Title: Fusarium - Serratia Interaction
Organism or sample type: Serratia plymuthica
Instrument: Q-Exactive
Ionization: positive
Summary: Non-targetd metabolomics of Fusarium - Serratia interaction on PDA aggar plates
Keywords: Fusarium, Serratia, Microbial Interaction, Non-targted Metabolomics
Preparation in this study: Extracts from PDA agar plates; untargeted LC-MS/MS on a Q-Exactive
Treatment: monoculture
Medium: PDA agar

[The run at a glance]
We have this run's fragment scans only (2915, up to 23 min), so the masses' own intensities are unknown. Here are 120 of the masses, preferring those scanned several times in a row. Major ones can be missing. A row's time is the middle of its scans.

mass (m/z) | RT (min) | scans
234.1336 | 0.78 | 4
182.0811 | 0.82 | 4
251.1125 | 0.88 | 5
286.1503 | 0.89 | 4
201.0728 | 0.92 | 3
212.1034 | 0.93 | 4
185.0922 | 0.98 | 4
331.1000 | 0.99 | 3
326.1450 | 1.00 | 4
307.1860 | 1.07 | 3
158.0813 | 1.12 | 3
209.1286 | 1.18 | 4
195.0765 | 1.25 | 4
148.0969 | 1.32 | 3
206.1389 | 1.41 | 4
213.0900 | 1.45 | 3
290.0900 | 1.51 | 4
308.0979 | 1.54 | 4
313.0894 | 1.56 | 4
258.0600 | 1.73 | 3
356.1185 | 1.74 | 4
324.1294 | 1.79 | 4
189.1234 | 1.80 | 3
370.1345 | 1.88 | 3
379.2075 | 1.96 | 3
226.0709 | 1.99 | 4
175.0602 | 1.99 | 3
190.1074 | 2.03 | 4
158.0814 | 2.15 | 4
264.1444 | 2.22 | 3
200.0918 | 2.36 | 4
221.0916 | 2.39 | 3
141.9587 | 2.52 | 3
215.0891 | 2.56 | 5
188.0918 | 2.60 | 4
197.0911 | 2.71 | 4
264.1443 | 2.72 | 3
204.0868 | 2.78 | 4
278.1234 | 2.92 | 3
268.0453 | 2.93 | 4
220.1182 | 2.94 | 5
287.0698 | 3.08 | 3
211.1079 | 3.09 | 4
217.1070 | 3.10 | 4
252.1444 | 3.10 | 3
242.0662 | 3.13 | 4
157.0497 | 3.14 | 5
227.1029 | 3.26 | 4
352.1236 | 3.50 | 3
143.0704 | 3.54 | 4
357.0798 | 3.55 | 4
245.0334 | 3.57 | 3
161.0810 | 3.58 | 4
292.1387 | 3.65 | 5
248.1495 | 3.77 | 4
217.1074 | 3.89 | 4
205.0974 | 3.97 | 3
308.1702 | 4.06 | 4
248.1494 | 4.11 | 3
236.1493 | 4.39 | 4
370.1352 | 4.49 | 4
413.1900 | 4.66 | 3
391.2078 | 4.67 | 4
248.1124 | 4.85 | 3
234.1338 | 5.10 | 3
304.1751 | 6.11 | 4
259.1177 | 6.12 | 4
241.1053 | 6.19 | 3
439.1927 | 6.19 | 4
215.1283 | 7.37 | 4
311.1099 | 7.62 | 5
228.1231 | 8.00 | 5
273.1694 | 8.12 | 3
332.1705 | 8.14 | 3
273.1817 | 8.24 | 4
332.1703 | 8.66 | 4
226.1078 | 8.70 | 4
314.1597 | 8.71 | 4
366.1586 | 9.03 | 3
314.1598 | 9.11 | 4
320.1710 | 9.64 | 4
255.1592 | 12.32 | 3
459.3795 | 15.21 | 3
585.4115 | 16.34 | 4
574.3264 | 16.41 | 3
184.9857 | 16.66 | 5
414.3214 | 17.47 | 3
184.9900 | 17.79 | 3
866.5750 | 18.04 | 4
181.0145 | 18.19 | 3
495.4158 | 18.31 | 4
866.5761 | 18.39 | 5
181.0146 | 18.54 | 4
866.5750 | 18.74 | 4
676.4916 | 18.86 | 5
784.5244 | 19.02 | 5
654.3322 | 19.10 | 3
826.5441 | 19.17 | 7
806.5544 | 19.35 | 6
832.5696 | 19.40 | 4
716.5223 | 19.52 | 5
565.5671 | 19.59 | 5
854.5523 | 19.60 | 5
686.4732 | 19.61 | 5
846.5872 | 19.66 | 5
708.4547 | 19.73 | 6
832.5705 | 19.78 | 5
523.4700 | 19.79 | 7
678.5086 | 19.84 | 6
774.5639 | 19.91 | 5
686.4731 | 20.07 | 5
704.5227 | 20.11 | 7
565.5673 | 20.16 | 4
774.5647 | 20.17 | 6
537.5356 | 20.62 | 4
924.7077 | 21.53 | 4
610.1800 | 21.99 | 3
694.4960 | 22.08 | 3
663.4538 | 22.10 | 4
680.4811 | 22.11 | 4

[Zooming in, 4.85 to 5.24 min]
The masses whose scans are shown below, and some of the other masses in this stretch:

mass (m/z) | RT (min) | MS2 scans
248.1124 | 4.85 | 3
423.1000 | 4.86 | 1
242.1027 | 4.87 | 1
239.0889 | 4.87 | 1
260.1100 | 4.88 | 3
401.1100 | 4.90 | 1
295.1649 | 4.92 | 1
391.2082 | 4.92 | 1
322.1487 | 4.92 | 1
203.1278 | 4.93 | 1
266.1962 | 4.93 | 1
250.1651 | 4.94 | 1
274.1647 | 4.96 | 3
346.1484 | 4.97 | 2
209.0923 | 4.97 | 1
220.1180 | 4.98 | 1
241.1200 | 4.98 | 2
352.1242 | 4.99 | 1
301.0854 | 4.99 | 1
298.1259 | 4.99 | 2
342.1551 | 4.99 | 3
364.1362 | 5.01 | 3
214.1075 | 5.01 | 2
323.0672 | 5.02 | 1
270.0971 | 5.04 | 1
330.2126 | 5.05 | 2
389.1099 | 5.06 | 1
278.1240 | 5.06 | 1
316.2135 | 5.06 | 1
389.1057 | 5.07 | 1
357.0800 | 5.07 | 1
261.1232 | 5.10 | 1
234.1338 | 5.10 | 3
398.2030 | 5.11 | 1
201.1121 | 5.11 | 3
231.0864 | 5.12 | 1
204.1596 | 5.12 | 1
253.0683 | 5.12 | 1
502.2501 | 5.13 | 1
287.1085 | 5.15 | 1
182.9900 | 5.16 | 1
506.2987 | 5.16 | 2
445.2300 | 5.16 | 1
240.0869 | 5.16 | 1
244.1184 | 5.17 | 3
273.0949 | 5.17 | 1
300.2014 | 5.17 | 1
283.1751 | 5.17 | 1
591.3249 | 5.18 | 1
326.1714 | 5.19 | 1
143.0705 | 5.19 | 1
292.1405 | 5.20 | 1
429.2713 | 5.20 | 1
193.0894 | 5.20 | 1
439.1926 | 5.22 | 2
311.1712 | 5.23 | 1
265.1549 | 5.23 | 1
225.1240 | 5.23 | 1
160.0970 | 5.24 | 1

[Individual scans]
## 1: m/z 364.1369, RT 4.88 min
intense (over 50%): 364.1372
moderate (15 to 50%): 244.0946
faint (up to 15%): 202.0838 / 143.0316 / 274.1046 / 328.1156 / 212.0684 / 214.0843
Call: Likely formula C16H23NO7 ([M+Na]+, ion C16H23NNaO7+). (p = 0.95).
Fragment ions:
  143.0316: C4H8NaO4+
  202.0838: C10H13NNaO2+ loss of C6H10O5
  212.0684: C11H11NNaO2+ loss of C5H12O5
  214.0843: C11H13NNaO2+ loss of C5H10O5
  244.0946: C12H15NNaO3+ loss of C4H8O4
  274.1046: C13H17NNaO4+ loss of C3H6O3
  364.1372: precursor

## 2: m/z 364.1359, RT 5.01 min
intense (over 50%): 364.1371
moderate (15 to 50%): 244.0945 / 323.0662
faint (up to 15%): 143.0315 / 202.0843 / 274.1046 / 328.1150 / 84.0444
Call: Likely formula C16H23NO7 ([M+Na]+, ion C16H23NNaO7+). (p = 0.93).
Fragment ions:
  84.0444: C4H6NO+
  143.0315: C4H8NaO4+
  202.0843: C10H13NNaO2+ loss of C6H10O5
  244.0945: C12H15NNaO3+ loss of C4H8O4
  274.1046: C13H17NNaO4+ loss of C3H6O3
  364.1371: precursor

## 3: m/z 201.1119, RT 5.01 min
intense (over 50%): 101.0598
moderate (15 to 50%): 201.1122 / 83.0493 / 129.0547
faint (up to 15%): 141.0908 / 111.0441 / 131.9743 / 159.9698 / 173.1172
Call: Composition C10H17O4+; not identified further. (p = 1.00).
Fragment ions:
  83.0493: C5H7O+ loss of C5H10O3
  101.0598: C5H9O2+ loss of C5H8O2
  111.0441: C6H7O2+ loss of C4H10O2
  129.0547: C6H9O3+ loss of C4H8O
  141.0908: C8H13O2+ loss of C2H4O2
  173.1172: C9H17O3+ loss of CO
  201.1122: precursor

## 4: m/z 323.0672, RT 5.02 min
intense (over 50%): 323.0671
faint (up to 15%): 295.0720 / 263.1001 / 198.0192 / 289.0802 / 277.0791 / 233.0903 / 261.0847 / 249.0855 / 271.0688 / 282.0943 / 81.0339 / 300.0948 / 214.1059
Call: Ion formula probably C12H16N2NaO5S+. (p = 0.64).
Fragment ions:
  81.0339: C5H5O+
  198.0192: C6H9NNaO3S+ loss of C6H7NO2
  233.0903: C10H14N2NaO3+ loss of C2H2O2S
  249.0855: C10H14N2NaO4+ loss of C2H2OS
  261.0847: C11H14N2NaO4+ loss of CH2OS
  263.1001: C11H16N2NaO4+ loss of COS
  277.0791: C11H14N2NaO5+ loss of CH2S
  289.0802: C12H14N2NaO5+ loss of H2S
  295.0720: C11H16N2NaO4S+ loss of CO
  323.0671: precursor

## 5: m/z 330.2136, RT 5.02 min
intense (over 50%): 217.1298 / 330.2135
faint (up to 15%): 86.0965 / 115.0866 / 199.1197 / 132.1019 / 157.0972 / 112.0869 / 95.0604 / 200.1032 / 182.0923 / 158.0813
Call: Ion formula probably C14H28N5O4+. (p = 0.77).
Fragment ions:
  86.0965: C5H12N+
  95.0604: C5H7N2+
  112.0869: C5H10N3+
  115.0866: C5H11N2O+
  132.1019: C6H14NO2+ loss of C8H14N4O2
  157.0972: C7H13N2O2+ loss of C7H15N3O2
  158.0813: C7H12NO3+ loss of C7H16N4O
  182.0923: C8H12N3O2+ loss of C6H16N2O2
  199.1197: C8H15N4O2+ loss of C6H13NO2
  200.1032: C8H14N3O3+ loss of C6H14N2O
  217.1298: C8H17N4O3+ loss of C6H11NO
  330.2135: precursor

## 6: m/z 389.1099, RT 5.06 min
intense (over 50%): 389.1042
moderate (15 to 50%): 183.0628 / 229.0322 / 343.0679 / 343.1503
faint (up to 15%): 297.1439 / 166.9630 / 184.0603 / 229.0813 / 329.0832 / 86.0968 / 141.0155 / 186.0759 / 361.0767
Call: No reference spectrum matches. No formula scored well. Neutral losses: C2H6O to 343.0679. Fragments with one fitting formula: 86.0968 C5H12N+.

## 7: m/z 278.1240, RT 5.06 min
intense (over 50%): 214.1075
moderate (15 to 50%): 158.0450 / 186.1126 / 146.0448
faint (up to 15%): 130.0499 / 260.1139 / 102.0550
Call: Likely formula C11H19NO7 ([M+H]+, ion C11H20NO7+). (p = 1.00). Class: Carboxylic acids and derivatives.
Fragment ions:
  102.0550: C4H8NO2+ loss of C7H12O5
  130.0499: C5H8NO3+ loss of C6H12O4
  146.0448: C5H8NO4+ loss of C6H12O3
  158.0450: C6H8NO4+ loss of C5H12O3
  186.1126: C9H16NO3+ loss of C2H4O4
  214.1075: C10H16NO4+ loss of CH2O2 + H2O
  260.1139: C11H18NO6+ loss of H2O
Chance of each structure for C11H19NO7 [M+H]+:
  CC(C)CC(NC(C(=O)O)C(O)CC(=O)O)C(=O)O (in silico) (0.13)
  CC(C)CC(NC(CC(O)C(=O)O)C(=O)O)C(=O)O (in silico) (0.06)
  not listed (0.81)

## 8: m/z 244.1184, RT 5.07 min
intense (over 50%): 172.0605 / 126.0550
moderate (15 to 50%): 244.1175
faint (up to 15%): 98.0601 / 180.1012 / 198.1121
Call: Composition C11H18NO5+; not identified further. (p = 1.00). Class: Carboxylic acids and derivatives.
Fragment ions:
  98.0601: C5H8NO+ loss of C6H10O4
  126.0550: C6H8NO2+ loss of C5H10O3
  172.0605: C7H10NO4+ loss of C4H8O
  180.1012: C10H14NO2+ loss of CH2O2 + H2O
  198.1121: C10H16NO3+ loss of CH2O2
  244.1175: precursor

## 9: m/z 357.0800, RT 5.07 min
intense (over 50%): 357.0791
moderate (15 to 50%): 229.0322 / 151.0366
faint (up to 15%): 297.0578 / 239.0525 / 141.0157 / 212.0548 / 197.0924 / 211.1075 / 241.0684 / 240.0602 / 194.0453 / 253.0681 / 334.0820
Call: Likely formula C13H18O10 ([M+Na]+, ion C13H18NaO10+). (p = 0.88). Class: Carboxylic acids and derivatives.
Fragment ions:
  141.0157: C4H6NaO4+
  151.0366: C6H8NaO3+
  229.0322: C7H10NaO7+ loss of C6H8O3
  239.0525: C9H12NaO6+ loss of C4H6O4
  241.0684: C9H14NaO6+ loss of C4H4O4
  253.0681: C10H14NaO6+ loss of C3H4O4
  297.0578: C11H14NaO8+ loss of C2H4O2
  357.0791: precursor

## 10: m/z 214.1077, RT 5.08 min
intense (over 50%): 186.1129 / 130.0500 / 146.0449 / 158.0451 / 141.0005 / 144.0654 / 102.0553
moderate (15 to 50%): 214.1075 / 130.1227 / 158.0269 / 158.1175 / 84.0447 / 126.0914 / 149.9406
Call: Composition C10H16NO4+; not identified further. (p = 0.99).
Fragment ions:
  84.0447: C4H6NO+ loss of C6H10O3
  102.0553: C4H8NO2+ loss of C6H8O2
  126.0914: C7H12NO+ loss of C3H4O3
  130.0500: C5H8NO3+ loss of C5H8O
  130.1227: C7H16NO+ loss of C3O3
  144.0654: C6H10NO3+ loss of C4H6O
  146.0449: C5H8NO4+ loss of C5H8
  158.0451: C6H8NO4+ loss of C4H8
  158.1175: C8H16NO2+ loss of C2O2
  186.1129: C9H16NO3+ loss of CO
  214.1075: precursor

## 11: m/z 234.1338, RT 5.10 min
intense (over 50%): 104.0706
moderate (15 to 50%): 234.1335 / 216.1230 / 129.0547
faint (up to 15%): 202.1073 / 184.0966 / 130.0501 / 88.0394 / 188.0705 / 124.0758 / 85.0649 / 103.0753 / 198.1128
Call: Tentatively Methyl pantothenate, COC(=O)CCNC(=O)C(O)C(C)(C)CO (C10H19NO5, [M+H]+). (p = 0.62). Class: Carboxylic acids and derivatives.
Fragment ions:
  85.0649: C5H9O+ loss of C5H11NO4
  88.0394: C3H6NO2+ loss of C7H14O3
  103.0753: C5H11O2+ loss of C5H9NO3
  104.0706: C4H10NO2+ loss of C6H10O3
  124.0758: C7H10NO+
  129.0547: C6H9O3+ loss of C4H11NO2
  130.0501: C5H8NO3+ loss of C5H12O2
  184.0966: C9H14NO3+
  198.1128: C10H16NO3+ loss of 2 H2O
  202.1073: C9H16NO4+ loss of CH4O
  216.1230: C10H18NO4+ loss of H2O
  234.1335: precursor
Chance of each structure for C10H19NO5 [M+H]+:
  Methyl pantothenate, COC(=O)CCNC(=O)C(O)C(C)(C)CO (0.62)
  not listed (0.38)

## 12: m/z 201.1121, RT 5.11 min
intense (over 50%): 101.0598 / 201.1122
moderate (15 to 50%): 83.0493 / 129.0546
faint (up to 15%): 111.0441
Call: Composition C10H17O4+; not identified further. (p = 1.00).
Fragment ions:
  83.0493: C5H7O+ loss of C5H10O3
  101.0598: C5H9O2+ loss of C5H8O2
  111.0441: C6H7O2+ loss of C4H10O2
  129.0546: C6H9O3+ loss of C4H8O
  201.1122: precursor

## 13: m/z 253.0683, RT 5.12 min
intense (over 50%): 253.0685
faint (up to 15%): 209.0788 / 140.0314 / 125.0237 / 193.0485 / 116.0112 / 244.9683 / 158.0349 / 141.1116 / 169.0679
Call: Ion formula probably C10H14NaO6+. (p = 0.87).
Fragment ions:
  125.0237: C6H5O3+ loss of C4H9NaO3
  209.0788: C9H14NaO4+ loss of CO2
  253.0685: precursor
Chance of each structure for C10H14O6 [M+Na]+:
  COC1=C(O)C(=O)OC1C1COC(C)(C)O1 (0.09)
  diethyl 5-oxooxolane-3,3-dicarboxylate, CCOC(=O)C1(C(=O)OCC)COC(=O)C1 (0.06)
  CC(=O)OC1OC(=O)C(C)(C(C)=O)C1CO (in silico) (0.05)
  not listed (0.80)

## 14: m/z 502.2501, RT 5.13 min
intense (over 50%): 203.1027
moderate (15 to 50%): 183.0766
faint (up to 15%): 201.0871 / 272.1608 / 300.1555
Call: Likely formula C21H35N5O9 ([M+H]+, ion C21H36N5O9+). (p = 0.97).
Fragment ions:
  183.0766: C8H11N2O3+
  201.0871: C8H13N2O4+
  203.1027: C8H15N2O4+
  272.1608: C12H22N3O4+
  300.1555: C13H22N3O5+

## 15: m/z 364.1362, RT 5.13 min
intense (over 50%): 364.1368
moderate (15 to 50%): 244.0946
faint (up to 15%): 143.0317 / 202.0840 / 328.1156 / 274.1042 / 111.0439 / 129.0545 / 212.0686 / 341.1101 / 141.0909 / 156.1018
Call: Likely formula C16H23NO7 ([M+Na]+, ion C16H23NNaO7+). (p = 0.94).
Fragment ions:
  111.0439: C6H7O2+
  129.0545: C6H9O3+
  141.0909: C8H13O2+
  143.0317: C4H8NaO4+
  156.1018: C8H14NO2+
  202.0840: C10H13NNaO2+ loss of C6H10O5
  212.0686: C11H11NNaO2+ loss of C5H12O5
  244.0946: C12H15NNaO3+ loss of C4H8O4
  274.1042: C13H17NNaO4+ loss of C3H6O3
  364.1368: precursor

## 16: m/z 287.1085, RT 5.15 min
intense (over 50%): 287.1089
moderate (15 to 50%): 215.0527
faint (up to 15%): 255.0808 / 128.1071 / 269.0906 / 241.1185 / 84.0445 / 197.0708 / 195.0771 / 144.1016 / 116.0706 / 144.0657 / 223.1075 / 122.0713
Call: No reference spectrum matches. No formula scored well. Fragments with one fitting formula: 122.0713 C6H8N3+, 84.0445 C4H6NO+. Commonly read as 84.0445 (glutamate or glutamine fragment), though other structures fit.

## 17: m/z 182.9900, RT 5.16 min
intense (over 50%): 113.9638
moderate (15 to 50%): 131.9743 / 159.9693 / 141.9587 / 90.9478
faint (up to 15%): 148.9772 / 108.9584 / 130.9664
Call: Likely inorganic or metal-containing ion. (p = 0.80)

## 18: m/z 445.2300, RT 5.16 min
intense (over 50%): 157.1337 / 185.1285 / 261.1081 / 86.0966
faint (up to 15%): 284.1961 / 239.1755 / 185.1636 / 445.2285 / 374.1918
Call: Ion formula probably C19H33N4O8+. (p = 0.80).
Fragment ions:
  86.0966: C5H12N+
  157.1337: C8H17N2O+
  185.1285: C9H17N2O2+
  239.1755: C13H23N2O2+
  261.1081: C10H17N2O6+ loss of C9H16N2O2
  284.1961: C14H26N3O3+ loss of C5H7NO5
  374.1918: C16H28N3O7+ loss of C3H5NO
  445.2285: precursor

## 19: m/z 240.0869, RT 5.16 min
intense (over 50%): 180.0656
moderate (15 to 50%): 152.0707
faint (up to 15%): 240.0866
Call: Likely formula C11H13NO5 ([M+H]+, ion C11H14NO5+). (p = 0.85).
Fragment ions:
  152.0707: C8H10NO2+ loss of C3H4O3
  180.0656: C9H10NO3+ loss of C2H4O2
  240.0866: precursor

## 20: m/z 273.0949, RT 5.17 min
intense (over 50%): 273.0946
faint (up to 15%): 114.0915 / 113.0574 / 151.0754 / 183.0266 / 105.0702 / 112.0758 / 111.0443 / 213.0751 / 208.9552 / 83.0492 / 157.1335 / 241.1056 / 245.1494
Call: Likely formula C10H18O7 ([M+Na]+, ion C10H18NaO7+). This ion alone may not settle the call. (p = 0.76).
Fragment ions:
  83.0492: C5H7O+ loss of C5H11NaO6
  105.0702: C8H9+
  111.0443: C6H7O2+
  113.0574: C4H10NaO2+ loss of C6H8O5
  151.0754: C9H11O2+
  183.0266: C6H8NaO5+ loss of C4H10O2
  213.0751: C10H13O5+
  273.0946: precursor

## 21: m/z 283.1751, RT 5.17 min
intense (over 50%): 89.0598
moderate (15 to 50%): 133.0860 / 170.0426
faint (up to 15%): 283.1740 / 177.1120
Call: [M+H]+ of C12H26O7, probably Hexaethylene glycol, OCCOCCOCCOCCOCCOCCO. (p = 0.82). Class: Organooxygen compounds.
Fragment ions:
  89.0598: C4H9O2+ loss of C8H18O5
  133.0860: C6H13O3+ loss of C6H14O4
  177.1120: C8H17O4+ loss of C4H10O3
  283.1740: precursor
Chance of each structure for C12H26O7 [M+H]+:
  Hexaethylene glycol, OCCOCCOCCOCCOCCOCCO (0.82)
  not listed (0.18)

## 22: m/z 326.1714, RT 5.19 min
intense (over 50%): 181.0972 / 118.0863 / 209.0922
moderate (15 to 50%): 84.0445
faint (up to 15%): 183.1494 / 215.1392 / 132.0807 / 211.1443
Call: Likely formula C15H23N3O5 ([M+H]+, ion C15H24N3O5+). (p = 0.89).
Fragment ions:
  84.0445: C4H6NO+
  118.0863: C5H12NO2+
  132.0807: C9H10N+ loss of C6H14N2O5
  181.0972: C9H13N2O2+ loss of C6H11NO3
  183.1494: C10H19N2O+ loss of C5H5NO4
  209.0922: C10H13N2O3+ loss of C5H11NO2
  211.1443: C11H19N2O2+ loss of C4H5NO3
  215.1392: C10H19N2O3+ loss of C5H5NO2
Chance of each structure:
  CC(C)C(NC(=O)C1CCCN1C(=O)C1CCC(=O)N1)C(=O)O as [M+H]+ (in silico) (0.16)
  Glu-Pro-Val, CC(C)C(NC(=O)C1CCCN1C(=O)C(N)CCC(=O)O)C(=O)O as [M+H-H2O]+ (0.08)
  not listed (0.76)

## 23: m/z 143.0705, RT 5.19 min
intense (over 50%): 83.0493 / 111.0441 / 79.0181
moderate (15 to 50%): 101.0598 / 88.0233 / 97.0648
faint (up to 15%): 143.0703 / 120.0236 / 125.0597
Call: Composition C7H11O3+; not identified further. (p = 1.00).
Fragment ions:
  79.0181: C5H3O+
  83.0493: C5H7O+ loss of C2H4O2
  97.0648: C6H9O+ loss of CH2O2
  101.0598: C5H9O2+ loss of C2H2O
  111.0441: C6H7O2+ loss of CH4O
  125.0597: C7H9O2+ loss of H2O
  143.0703: precursor

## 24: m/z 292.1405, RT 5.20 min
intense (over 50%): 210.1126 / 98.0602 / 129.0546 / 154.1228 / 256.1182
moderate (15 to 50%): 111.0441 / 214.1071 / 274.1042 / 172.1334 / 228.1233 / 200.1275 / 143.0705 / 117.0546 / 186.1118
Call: Ion formula probably C12H22NO7+. This ion alone may not settle the call. (p = 0.60).
Fragment ions:
  98.0602: C5H8NO+ loss of C7H14O6
  111.0441: C6H7O2+ loss of C6H15NO5
  117.0546: C5H9O3+ loss of C7H13NO4
  129.0546: C6H9O3+ loss of C6H13NO4
  143.0705: C7H11O3+ loss of C5H11NO4
  154.1228: C9H16NO+ loss of C3H6O6
  172.1334: C9H18NO2+ loss of C3H4O5
  186.1118: C9H16NO3+ loss of C3H6O4
  200.1275: C10H18NO3+ loss of C2H4O4
  210.1126: C11H16NO3+
  214.1071: C10H16NO4+ loss of C2H6O3
  228.1233: C11H18NO4+ loss of CH2O2 + H2O
  256.1182: C12H18NO5+ loss of 2 H2O
  274.1042: C12H18O7+•

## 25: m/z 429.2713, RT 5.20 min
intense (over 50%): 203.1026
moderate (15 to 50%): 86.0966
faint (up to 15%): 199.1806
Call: Likely formula C20H36N4O6 ([M+H]+, ion C20H37N4O6+). (p = 0.99). Class: Polypeptides.
Fragment ions:
  86.0966: C5H12N+
  199.1806: C11H23N2O+
  203.1026: C8H15N2O4+

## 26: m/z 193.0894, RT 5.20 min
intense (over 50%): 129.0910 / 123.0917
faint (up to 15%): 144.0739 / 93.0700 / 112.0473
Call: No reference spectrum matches. No formula scored well.

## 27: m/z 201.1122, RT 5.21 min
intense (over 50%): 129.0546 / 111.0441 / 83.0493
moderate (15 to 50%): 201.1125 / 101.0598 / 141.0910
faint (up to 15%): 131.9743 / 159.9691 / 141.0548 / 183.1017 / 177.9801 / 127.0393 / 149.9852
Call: Composition C10H17O4+; not identified further. (p = 0.99).
Fragment ions:
  83.0493: C5H7O+ loss of C5H10O3
  101.0598: C5H9O2+ loss of C5H8O2
  111.0441: C6H7O2+ loss of C4H10O2
  127.0393: C6H7O3+ loss of C4H10O
  129.0546: C6H9O3+ loss of C4H8O
  141.0548: C7H9O3+ loss of C3H8O
  141.0910: C8H13O2+ loss of C2H4O2
  183.1017: C10H15O3+ loss of H2O
  201.1125: precursor

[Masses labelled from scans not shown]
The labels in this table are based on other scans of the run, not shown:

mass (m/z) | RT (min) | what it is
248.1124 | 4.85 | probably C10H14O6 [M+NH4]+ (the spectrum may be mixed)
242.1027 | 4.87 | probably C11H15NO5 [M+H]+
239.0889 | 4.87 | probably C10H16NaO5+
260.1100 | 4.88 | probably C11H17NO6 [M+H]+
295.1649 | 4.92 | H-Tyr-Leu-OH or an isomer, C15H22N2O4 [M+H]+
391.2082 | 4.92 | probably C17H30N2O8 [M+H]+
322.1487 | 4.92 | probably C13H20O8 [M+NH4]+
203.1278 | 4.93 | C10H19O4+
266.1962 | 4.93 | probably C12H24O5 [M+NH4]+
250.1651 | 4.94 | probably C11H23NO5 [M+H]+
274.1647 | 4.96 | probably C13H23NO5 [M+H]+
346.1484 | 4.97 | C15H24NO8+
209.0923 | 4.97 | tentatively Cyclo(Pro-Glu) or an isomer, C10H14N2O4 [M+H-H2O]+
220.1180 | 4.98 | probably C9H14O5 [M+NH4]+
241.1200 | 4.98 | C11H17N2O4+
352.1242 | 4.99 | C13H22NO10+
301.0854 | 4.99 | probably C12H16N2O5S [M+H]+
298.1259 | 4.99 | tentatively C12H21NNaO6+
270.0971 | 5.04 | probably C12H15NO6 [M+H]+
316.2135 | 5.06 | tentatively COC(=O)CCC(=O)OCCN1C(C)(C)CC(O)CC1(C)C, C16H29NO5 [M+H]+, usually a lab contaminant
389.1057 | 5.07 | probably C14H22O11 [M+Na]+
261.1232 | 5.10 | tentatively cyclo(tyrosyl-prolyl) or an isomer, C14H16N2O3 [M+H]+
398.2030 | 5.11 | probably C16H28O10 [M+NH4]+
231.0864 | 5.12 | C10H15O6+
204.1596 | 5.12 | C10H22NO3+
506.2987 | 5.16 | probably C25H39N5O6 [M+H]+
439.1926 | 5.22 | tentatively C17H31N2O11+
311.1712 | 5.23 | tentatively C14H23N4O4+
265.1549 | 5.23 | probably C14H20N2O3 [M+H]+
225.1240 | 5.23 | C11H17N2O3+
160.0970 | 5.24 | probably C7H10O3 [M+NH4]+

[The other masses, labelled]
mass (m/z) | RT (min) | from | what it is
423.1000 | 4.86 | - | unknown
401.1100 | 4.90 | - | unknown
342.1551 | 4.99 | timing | probably [M+H]+ of the molecule that gives 364.1362 (C16H23NO7)
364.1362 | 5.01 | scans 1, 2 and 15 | probably C16H23NO7 [M+Na]+
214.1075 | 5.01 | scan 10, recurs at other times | C10H16NO4+ (perhaps background, or a peak's tail)
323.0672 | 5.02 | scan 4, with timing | probably [M+Na]+ of the molecule that gives 301.0854 (C12H16N2O5S)
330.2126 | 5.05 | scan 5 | tentatively C14H28N5O4+
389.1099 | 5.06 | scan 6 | unknown
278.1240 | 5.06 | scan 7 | probably C11H19NO7 [M+H]+
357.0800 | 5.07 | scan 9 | probably C13H18O10 [M+Na]+
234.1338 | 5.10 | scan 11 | tentatively Methyl pantothenate, C10H19NO5 [M+H]+
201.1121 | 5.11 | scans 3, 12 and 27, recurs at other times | C10H17O4+ (perhaps background, or a peak's tail)
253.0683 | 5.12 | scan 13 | tentatively C10H14NaO6+
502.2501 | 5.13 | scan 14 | probably C21H35N5O9 [M+H]+
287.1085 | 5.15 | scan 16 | unknown
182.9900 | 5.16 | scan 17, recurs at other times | probably an inorganic or metal-containing ion (perhaps background, or a peak's tail)
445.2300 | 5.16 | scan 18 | tentatively C19H33N4O8+
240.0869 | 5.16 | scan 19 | probably C11H13NO5 [M+H]+
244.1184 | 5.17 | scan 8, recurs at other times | C11H18NO5+ (perhaps background, or a peak's tail)
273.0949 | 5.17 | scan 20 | probably C10H18O7 [M+Na]+
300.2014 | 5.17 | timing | probably [M+NH4]+ of the molecule that gives 283.1751 (likely Hexaethylene glycol), usually a lab contaminant
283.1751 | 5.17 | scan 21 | likely Hexaethylene glycol, C12H26O7 [M+H]+, usually a lab contaminant
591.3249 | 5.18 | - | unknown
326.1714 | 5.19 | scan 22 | probably C15H23N3O5 [M+H]+
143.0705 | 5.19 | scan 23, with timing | probably [M+H]+ of the molecule that gives 160.0970 (C7H10O3)
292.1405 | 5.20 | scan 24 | tentatively C12H22NO7+
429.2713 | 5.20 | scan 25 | probably C20H36N4O6 [M+H]+
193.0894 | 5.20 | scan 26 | unknown

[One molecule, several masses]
- At 4.99 min, 2 masses probably come from one molecule, C12H16N2O5S: 301.0854 [M+H]+ and 323.0672 [M+Na]+.
- At 5.01 min, 2 masses probably come from one molecule, C16H23NO7: 364.1362 [M+Na]+ and 342.1551 [M+H]+.
- At 5.17 min, 2 masses probably come from one molecule, likely Hexaethylene glycol (C12H26O7), usually a lab contaminant: 283.1751 [M+H]+ and 300.2014 [M+NH4]+.
- At 5.24 min, 2 masses probably come from one molecule, C7H10O3: 160.0970 [M+NH4]+ and 143.0705 [M+H]+.